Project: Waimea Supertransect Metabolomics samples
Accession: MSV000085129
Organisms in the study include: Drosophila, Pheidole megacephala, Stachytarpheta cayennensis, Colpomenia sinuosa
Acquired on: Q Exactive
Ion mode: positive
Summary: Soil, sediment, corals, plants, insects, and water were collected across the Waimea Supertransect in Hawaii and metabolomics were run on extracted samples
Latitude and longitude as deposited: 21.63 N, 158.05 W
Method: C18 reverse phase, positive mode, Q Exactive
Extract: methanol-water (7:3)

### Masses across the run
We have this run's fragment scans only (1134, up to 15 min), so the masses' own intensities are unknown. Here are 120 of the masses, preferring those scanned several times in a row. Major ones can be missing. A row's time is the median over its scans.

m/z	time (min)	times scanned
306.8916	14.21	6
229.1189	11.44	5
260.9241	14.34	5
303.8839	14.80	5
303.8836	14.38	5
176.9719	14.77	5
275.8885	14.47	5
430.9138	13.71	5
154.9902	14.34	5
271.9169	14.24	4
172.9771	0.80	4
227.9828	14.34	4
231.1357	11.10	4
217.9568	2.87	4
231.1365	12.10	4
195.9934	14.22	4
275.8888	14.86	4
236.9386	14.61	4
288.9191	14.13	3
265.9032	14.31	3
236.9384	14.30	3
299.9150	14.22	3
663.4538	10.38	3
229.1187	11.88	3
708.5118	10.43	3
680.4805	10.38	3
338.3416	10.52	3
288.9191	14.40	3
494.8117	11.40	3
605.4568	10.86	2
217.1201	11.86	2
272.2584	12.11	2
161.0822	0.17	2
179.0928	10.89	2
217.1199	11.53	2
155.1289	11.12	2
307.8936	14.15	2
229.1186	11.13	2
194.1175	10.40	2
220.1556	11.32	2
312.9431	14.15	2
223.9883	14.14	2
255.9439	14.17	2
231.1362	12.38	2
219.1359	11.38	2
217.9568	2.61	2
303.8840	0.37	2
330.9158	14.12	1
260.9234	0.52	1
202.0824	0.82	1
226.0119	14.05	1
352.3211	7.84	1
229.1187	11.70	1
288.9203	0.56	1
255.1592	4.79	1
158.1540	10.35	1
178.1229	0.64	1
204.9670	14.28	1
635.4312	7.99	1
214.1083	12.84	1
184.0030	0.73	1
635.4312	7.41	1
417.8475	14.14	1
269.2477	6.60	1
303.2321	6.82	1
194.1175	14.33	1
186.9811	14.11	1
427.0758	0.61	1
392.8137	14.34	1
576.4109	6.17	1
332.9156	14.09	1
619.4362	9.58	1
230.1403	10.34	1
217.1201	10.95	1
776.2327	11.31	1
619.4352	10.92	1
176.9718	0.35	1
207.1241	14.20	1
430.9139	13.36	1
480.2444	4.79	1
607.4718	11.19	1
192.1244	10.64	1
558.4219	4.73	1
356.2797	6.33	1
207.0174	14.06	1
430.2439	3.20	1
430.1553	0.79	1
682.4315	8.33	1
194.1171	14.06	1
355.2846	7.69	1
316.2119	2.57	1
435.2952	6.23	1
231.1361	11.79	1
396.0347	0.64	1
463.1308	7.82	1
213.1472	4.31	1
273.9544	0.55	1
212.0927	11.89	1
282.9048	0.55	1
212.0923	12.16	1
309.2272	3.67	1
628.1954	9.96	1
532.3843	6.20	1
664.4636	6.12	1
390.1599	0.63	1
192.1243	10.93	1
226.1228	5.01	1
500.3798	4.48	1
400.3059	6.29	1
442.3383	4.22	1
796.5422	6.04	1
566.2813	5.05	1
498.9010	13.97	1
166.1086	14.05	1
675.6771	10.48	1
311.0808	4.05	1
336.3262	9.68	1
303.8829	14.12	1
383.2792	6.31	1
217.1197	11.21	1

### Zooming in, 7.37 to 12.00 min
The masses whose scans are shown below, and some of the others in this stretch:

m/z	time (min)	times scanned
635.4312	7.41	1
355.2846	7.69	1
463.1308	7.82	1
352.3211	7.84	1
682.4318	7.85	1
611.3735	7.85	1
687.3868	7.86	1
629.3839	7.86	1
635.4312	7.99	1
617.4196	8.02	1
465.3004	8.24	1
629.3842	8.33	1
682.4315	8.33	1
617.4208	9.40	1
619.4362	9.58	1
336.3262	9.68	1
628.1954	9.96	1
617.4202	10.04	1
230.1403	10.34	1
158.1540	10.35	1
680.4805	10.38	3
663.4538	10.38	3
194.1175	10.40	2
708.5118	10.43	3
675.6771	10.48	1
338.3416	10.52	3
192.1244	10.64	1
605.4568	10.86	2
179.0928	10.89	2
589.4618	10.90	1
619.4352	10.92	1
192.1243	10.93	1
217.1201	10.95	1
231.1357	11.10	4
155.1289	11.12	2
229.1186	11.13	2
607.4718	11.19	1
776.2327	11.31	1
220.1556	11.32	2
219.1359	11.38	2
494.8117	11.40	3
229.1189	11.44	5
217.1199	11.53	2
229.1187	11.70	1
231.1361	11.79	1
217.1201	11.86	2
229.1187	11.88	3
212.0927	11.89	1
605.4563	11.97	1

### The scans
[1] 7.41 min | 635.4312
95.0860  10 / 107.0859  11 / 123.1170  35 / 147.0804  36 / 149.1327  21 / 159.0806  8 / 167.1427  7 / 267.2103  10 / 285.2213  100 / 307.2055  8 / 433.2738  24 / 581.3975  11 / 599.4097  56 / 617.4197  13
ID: Ion formula probably C40H59O6+. (p = 0.70).
Fragment ions: 617.4197 C40H57O5+ (loss of H2O); 599.4097 C40H55O4+ (loss of 2 H2O); 433.2738 C29H37O3+; 307.2055 C22H27O+; 285.2213 C20H29O+; 267.2103 C20H27+; 167.1427 C11H19O+; 159.0806 C11H11O+; 149.1327 C11H17+; 147.0804 C10H11O+; 123.1170 C9H15+; 107.0859 C8H11+; 95.0860 C7H11+

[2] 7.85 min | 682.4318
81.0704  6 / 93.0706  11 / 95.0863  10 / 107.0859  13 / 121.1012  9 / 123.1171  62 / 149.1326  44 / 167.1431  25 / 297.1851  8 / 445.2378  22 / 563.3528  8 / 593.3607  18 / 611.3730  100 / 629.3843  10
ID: Ion C40H60NO8+, likely [M+NH4]+ of C40H56O8; structure open. (p = 0.71).
Fragment ions: 629.3843 C40H53O6+ (loss of 2 H2O + NH3); 611.3730 C40H51O5+; 563.3528 C39H47O3+; 297.1851 C20H25O2+; 167.1431 C11H19O+; 149.1326 C11H17+; 123.1171 C9H15+; 121.1012 C9H13+; 107.0859 C8H11+; 95.0863 C7H11+; 93.0706 C7H9+; 81.0704 C6H9+

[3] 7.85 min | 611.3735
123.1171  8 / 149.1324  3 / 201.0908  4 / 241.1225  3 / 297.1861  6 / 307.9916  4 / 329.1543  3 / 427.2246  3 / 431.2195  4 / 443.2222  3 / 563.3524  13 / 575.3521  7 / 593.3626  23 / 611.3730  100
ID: Ion formula probably C40H51O5+. (p = 0.55).
Fragment ions: 611.3730 C40H51O5+ (precursor); 593.3626 C40H49O4+ (loss of H2O); 575.3521 C40H47O3+ (loss of 2 H2O); 563.3524 C39H47O3+ (loss of CH4O2); 443.2222 C29H31O4+ (loss of C11H20O); 329.1543 C23H21O2+; 297.1861 C20H25O2+; 241.1225 C16H17O2+; 201.0908 C13H13O2+; 149.1324 C11H17+; 123.1171 C9H15+

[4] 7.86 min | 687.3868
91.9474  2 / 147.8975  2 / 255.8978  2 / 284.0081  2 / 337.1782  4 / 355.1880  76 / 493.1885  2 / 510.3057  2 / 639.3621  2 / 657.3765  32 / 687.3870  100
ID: Elutes with scan 2, and together they fit one molecule, C40H56O8, as [M+NH4]+ there and [M+Na]+ here. So this ion is probably C40H56NaO8+.
Fragment ions: 687.3870 C40H56NaO8+ (precursor); 657.3765 C39H54NaO7+ (loss of CH2O); 355.1880 C20H28NaO4+; 337.1782 C20H26NaO3+

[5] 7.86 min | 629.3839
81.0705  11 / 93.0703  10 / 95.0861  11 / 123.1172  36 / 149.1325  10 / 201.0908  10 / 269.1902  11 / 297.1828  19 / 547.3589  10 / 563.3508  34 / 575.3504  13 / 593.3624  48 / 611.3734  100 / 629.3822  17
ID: Elutes with scan 2, and together they fit one molecule, C40H56O8, as [M+NH4]+ there and [M+H-2H2O]+ here. So this ion is probably C40H53O6+.
Structure candidates for C40H52O6 [M+H]+, most likely first: CC(C)C1=CC23Oc4c(c(C(C)C)cc5c4C46CCCC(C)(C)C4CC5OC6)OC2(C(=O)C1=O)C12CCCC(C)(C)C1CC3OC2 (in silico) 0.06; CC(C)c1cc2c(c3c1OC1(C(C)C)C(=O)C(=O)C4=C(C5CC6C(C)(C)CCCC6(C4)O5)C1O3)CC13CCCC(C)(C)C1CC2O3 0.06; CC(C)C1=CC2=C(O)C(=O)C3C(C)(C)CCCC3(C)C2=C(C2=C3C(C=C(C(C)C)C2=O)C(O)C(=O)C2C(C)(C)CCCC32C)C1=O 0.03; other 0.85
Fragment ions: 629.3822 C40H53O6+ (precursor); 611.3734 C40H51O5+ (loss of H2O); 593.3624 C40H49O4+ (loss of 2 H2O); 547.3589 C39H47O2+; 269.1902 C19H25O+; 201.0908 C13H13O2+; 149.1325 C11H17+; 123.1172 C9H15+; 95.0861 C7H11+; 93.0703 C7H9+; 81.0705 C6H9+

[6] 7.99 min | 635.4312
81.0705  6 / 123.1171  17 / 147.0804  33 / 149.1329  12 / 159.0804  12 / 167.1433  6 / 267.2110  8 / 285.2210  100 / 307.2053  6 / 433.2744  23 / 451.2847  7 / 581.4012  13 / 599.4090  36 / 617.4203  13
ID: Ion formula probably C40H59O6+. (p = 0.70).
Fragment ions: 617.4203 C40H57O5+ (loss of H2O); 599.4090 C40H55O4+ (loss of 2 H2O); 581.4012 C40H53O3+ (loss of 3 H2O); 451.2847 C29H39O4+ (loss of C11H20O2); 433.2744 C29H37O3+; 307.2053 C22H27O+; 285.2210 C20H29O+; 267.2110 C20H27+; 167.1433 C11H19O+; 159.0804 C11H11O+; 149.1329 C11H17+; 147.0804 C10H11O+; 123.1171 C9H15+; 81.0705 C6H9+

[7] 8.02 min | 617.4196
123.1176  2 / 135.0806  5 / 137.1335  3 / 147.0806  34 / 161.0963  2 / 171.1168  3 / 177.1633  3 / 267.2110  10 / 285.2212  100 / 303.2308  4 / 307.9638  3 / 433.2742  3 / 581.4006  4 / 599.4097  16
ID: Ion formula probably C40H57O5+. (p = 0.83).
Fragment ions: 599.4097 C40H55O4+ (loss of H2O); 285.2212 C20H29O+; 267.2110 C20H27+; 147.0806 C10H11O+; 135.0806 C9H11O+

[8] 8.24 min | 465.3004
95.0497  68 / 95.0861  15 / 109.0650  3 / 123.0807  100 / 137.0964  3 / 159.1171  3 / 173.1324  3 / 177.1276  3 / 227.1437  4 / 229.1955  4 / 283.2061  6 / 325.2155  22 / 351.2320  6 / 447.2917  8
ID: Ion formula C30H41O4+; adduct and structure open. (p = 0.99).
Fragment ions: 447.2917 C30H39O3+ (loss of H2O); 351.2320 C24H31O2+ (loss of C6H10O2); 283.2061 C20H27O+ (loss of C10H14O3); 229.1955 C17H25+; 123.0807 C8H11O+; 95.0861 C7H11+; 95.0497 C6H7O+

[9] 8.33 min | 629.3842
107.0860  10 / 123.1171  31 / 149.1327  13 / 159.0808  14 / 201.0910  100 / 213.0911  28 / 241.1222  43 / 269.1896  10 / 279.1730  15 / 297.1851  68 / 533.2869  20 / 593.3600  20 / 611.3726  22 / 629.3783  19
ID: Ion formula probably C40H53O6+. (p = 0.57).
Fragment ions: 629.3783 C40H53O6+ (precursor); 611.3726 C40H51O5+ (loss of H2O); 297.1851 C20H25O2+; 269.1896 C19H25O+; 241.1222 C16H17O2+; 213.0911 C14H13O2+; 201.0910 C13H13O2+; 159.0808 C11H11O+; 149.1327 C11H17+; 123.1171 C9H15+; 107.0860 C8H11+

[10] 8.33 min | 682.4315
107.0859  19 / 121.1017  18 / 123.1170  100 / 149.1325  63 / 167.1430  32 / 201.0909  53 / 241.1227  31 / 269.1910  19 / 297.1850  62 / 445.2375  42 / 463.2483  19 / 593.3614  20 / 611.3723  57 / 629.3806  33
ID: Ion formula probably C40H60NO8+. (p = 0.53).
Fragment ions: 611.3723 C40H51O5+; 463.2483 C29H35O5+; 297.1850 C20H25O2+; 269.1910 C19H25O+; 241.1227 C16H17O2+; 201.0909 C13H13O2+; 167.1430 C11H19O+; 149.1325 C11H17+; 123.1170 C9H15+; 121.1017 C9H13+; 107.0859 C8H11+

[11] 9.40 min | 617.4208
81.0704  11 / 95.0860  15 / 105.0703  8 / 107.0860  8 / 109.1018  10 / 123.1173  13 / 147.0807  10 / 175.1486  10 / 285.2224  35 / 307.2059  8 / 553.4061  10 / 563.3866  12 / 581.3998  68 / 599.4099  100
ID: Ion formula C40H57O5+; adduct and structure open. (p = 0.97).
Fragment ions: 599.4099 C40H55O4+ (loss of H2O); 581.3998 C40H53O3+ (loss of 2 H2O); 553.4061 C39H53O2+ (loss of CH2O2 + H2O); 307.2059 C22H27O+; 285.2224 C20H29O+; 175.1486 C13H19+; 147.0807 C10H11O+; 123.1173 C9H15+; 109.1018 C8H13+; 107.0860 C8H11+; 105.0703 C8H9+; 95.0860 C7H11+; 81.0704 C6H9+

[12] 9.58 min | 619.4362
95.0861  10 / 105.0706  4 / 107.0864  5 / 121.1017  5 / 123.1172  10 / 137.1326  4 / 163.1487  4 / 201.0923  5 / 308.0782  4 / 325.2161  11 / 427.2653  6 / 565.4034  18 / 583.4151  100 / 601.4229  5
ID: Ion C40H59O5+, likely [M+H]+ of C40H58O5; structure open. (p = 0.81).
Fragment ions: 583.4151 C40H55O3+ (loss of 2 H2O); 565.4034 C40H53O2+ (loss of 3 H2O); 325.2161 C22H29O2+; 201.0923 C13H13O2+; 163.1487 C12H19+; 123.1172 C9H15+; 121.1017 C9H13+; 107.0864 C8H11+; 105.0706 C8H9+; 95.0861 C7H11+

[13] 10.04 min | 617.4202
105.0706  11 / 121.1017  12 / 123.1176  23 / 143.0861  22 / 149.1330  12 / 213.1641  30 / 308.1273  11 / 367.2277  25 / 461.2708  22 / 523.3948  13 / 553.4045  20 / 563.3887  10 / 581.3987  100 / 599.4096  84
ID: Ion formula C40H57O5+; adduct and structure open. (p = 0.97).
Fragment ions: 599.4096 C40H55O4+ (loss of H2O); 581.3987 C40H53O3+ (loss of 2 H2O); 563.3887 C40H51O2+ (loss of 3 H2O); 553.4045 C39H53O2+ (loss of CH2O2 + H2O); 523.3948 C38H51O+ (loss of C2H6O4); 461.2708 C30H37O4+ (loss of C10H20O); 367.2277 C24H31O3+; 213.1641 C16H21+; 149.1330 C11H17+; 143.0861 C11H11+; 123.1176 C9H15+; 121.1017 C9H13+; 105.0706 C8H9+

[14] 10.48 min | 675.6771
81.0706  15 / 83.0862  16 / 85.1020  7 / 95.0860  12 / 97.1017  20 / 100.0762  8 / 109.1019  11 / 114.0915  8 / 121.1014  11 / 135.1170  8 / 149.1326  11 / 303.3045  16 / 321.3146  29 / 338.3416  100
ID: Ion formula C44H87N2O2+; adduct and structure open. (p = 0.99).
Fragment ions: 338.3416 C22H44NO+; 321.3146 C22H41O+; 303.3045 C22H39+; 149.1326 C11H17+; 135.1170 C10H15+; 121.1014 C9H13+; 114.0915 C6H12NO+; 109.1019 C8H13+; 100.0762 C5H10NO+; 97.1017 C7H13+; 95.0860 C7H11+; 85.1020 C6H13+; 83.0862 C6H11+; 81.0706 C6H9+

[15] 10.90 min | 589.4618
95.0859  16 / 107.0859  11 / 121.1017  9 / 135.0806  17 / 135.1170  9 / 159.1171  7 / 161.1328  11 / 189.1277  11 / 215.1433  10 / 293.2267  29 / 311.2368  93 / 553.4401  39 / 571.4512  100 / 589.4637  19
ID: Ion formula probably C40H61O3+. (p = 0.80).
Fragment ions: 589.4637 C40H61O3+ (precursor); 571.4512 C40H59O2+ (loss of H2O); 553.4401 C40H57O+ (loss of 2 H2O); 311.2368 C22H31O+; 293.2267 C22H29+; 215.1433 C15H19O+; 189.1277 C13H17O+; 161.1328 C12H17+; 159.1171 C12H15+; 135.1170 C10H15+; 135.0806 C9H11O+; 121.1017 C9H13+; 107.0859 C8H11+; 95.0859 C7H11+

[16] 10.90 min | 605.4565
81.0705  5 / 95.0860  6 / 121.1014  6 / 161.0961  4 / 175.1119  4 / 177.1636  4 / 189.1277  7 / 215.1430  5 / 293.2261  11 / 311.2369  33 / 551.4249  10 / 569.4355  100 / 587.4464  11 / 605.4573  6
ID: Ion formula C40H61O4+; adduct and structure open. (p = 1.00).
Fragment ions: 605.4573 C40H61O4+ (precursor); 587.4464 C40H59O3+ (loss of H2O); 569.4355 C40H57O2+ (loss of 2 H2O); 551.4249 C40H55O+ (loss of 3 H2O); 311.2369 C22H31O+; 293.2261 C22H29+; 215.1430 C15H19O+; 189.1277 C13H17O+; 177.1636 C13H21+; 175.1119 C12H15O+; 161.0961 C11H13O+; 121.1014 C9H13+; 95.0860 C7H11+; 81.0705 C6H9+

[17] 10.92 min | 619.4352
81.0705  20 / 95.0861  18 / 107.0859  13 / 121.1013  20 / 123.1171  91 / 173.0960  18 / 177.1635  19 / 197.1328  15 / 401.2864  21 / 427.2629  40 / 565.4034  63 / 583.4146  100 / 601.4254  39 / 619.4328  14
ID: Ion formula probably C40H59O5+. (p = 0.87).
Fragment ions: 619.4328 C40H59O5+ (precursor); 601.4254 C40H57O4+ (loss of H2O); 583.4146 C40H55O3+ (loss of 2 H2O); 565.4034 C40H53O2+ (loss of 3 H2O); 401.2864 C29H37O+; 197.1328 C15H17+; 177.1635 C13H21+; 173.0960 C12H13O+; 123.1171 C9H15+; 121.1013 C9H13+; 107.0859 C8H11+; 95.0861 C7H11+; 81.0705 C6H9+

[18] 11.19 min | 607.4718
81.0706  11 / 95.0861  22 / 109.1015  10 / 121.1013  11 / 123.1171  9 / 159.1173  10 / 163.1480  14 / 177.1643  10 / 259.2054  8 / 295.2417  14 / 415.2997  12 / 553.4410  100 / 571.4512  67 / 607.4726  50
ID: Ion formula probably C40H63O4+. (p = 0.80).
Fragment ions: 607.4726 C40H63O4+ (precursor); 571.4512 C40H59O2+ (loss of 2 H2O); 553.4410 C40H57O+ (loss of 3 H2O); 295.2417 C22H31+; 259.2054 C18H27O+; 177.1643 C13H21+; 163.1480 C12H19+; 159.1173 C12H15+; 123.1171 C9H15+; 121.1013 C9H13+; 109.1015 C8H13+; 95.0861 C7H11+; 81.0706 C6H9+

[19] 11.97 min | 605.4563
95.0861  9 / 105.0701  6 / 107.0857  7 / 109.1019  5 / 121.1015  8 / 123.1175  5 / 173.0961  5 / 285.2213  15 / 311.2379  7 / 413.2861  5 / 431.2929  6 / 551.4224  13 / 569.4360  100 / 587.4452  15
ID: Ion formula C40H61O4+; adduct and structure open. (p = 1.00).
Fragment ions: 587.4452 C40H59O3+ (loss of H2O); 569.4360 C40H57O2+ (loss of 2 H2O); 311.2379 C22H31O+; 285.2213 C20H29O+; 173.0961 C12H13O+; 123.1175 C9H15+; 121.1015 C9H13+; 109.1019 C8H13+; 107.0857 C8H11+; 105.0701 C8H9+; 95.0861 C7H11+

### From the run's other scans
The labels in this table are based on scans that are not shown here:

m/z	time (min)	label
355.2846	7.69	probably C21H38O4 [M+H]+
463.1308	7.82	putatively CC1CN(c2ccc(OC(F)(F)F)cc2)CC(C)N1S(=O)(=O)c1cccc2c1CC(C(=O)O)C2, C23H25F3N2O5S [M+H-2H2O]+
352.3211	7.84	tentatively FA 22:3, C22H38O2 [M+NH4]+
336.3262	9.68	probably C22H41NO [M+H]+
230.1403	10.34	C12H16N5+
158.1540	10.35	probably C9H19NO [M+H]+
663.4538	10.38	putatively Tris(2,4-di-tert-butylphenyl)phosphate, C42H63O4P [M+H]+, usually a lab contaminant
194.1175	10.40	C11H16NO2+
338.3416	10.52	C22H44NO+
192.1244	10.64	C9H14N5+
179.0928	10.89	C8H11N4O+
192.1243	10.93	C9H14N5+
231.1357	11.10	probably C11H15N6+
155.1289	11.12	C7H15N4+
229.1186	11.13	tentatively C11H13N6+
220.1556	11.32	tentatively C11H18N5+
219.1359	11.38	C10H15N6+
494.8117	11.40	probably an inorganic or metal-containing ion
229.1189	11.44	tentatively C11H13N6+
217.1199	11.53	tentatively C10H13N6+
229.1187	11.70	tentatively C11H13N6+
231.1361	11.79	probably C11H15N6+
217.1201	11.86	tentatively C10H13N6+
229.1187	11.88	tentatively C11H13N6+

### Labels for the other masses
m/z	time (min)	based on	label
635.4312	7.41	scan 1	tentatively C40H59O6+
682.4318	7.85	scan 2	probably C40H56O8 [M+NH4]+
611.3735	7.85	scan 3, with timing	probably [M+H-H2O]+ of the molecule that gives 629.3839 (C40H52O6)
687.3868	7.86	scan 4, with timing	probably [M+Na]+ of the molecule that gives 682.4318 (C40H56O8)
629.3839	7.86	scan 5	probably C40H52O6 [M+H]+
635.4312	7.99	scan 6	tentatively C40H59O6+
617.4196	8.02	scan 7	tentatively C40H57O5+
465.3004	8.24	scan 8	C30H41O4+
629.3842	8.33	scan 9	tentatively C40H53O6+
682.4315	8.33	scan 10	tentatively C40H60NO8+
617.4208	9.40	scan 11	C40H57O5+
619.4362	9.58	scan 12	probably C40H58O5 [M+H]+
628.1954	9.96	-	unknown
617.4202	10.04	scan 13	C40H57O5+
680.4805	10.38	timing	probably [M+NH4]+ of the molecule that gives 663.4538 (putatively Tris(2,4-di-tert-butylphenyl)phosphate), usually a lab contaminant
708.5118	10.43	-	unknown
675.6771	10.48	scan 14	C44H87N2O2+
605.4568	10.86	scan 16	C40H61O4+
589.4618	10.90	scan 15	tentatively C40H61O3+
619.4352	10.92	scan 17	tentatively C40H59O5+
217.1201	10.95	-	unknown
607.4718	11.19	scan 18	tentatively C40H63O4+
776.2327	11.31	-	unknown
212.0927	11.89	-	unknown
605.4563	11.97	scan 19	C40H61O4+

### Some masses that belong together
- At 7.85 min, 2 masses probably come from one molecule, C40H56O8: 682.4318 [M+NH4]+ and 687.3868 [M+Na]+.
- At 7.86 min, 2 masses probably come from one molecule, C40H52O6: 629.3839 [M+H]+ and 611.3735 [M+H-H2O]+.
- At 10.38 min, 2 masses probably come from one molecule, putatively Tris(2,4-di-tert-butylphenyl)phosphate (C42H63O4P), usually a lab contaminant: 663.4538 [M+H]+ and 680.4805 [M+NH4]+.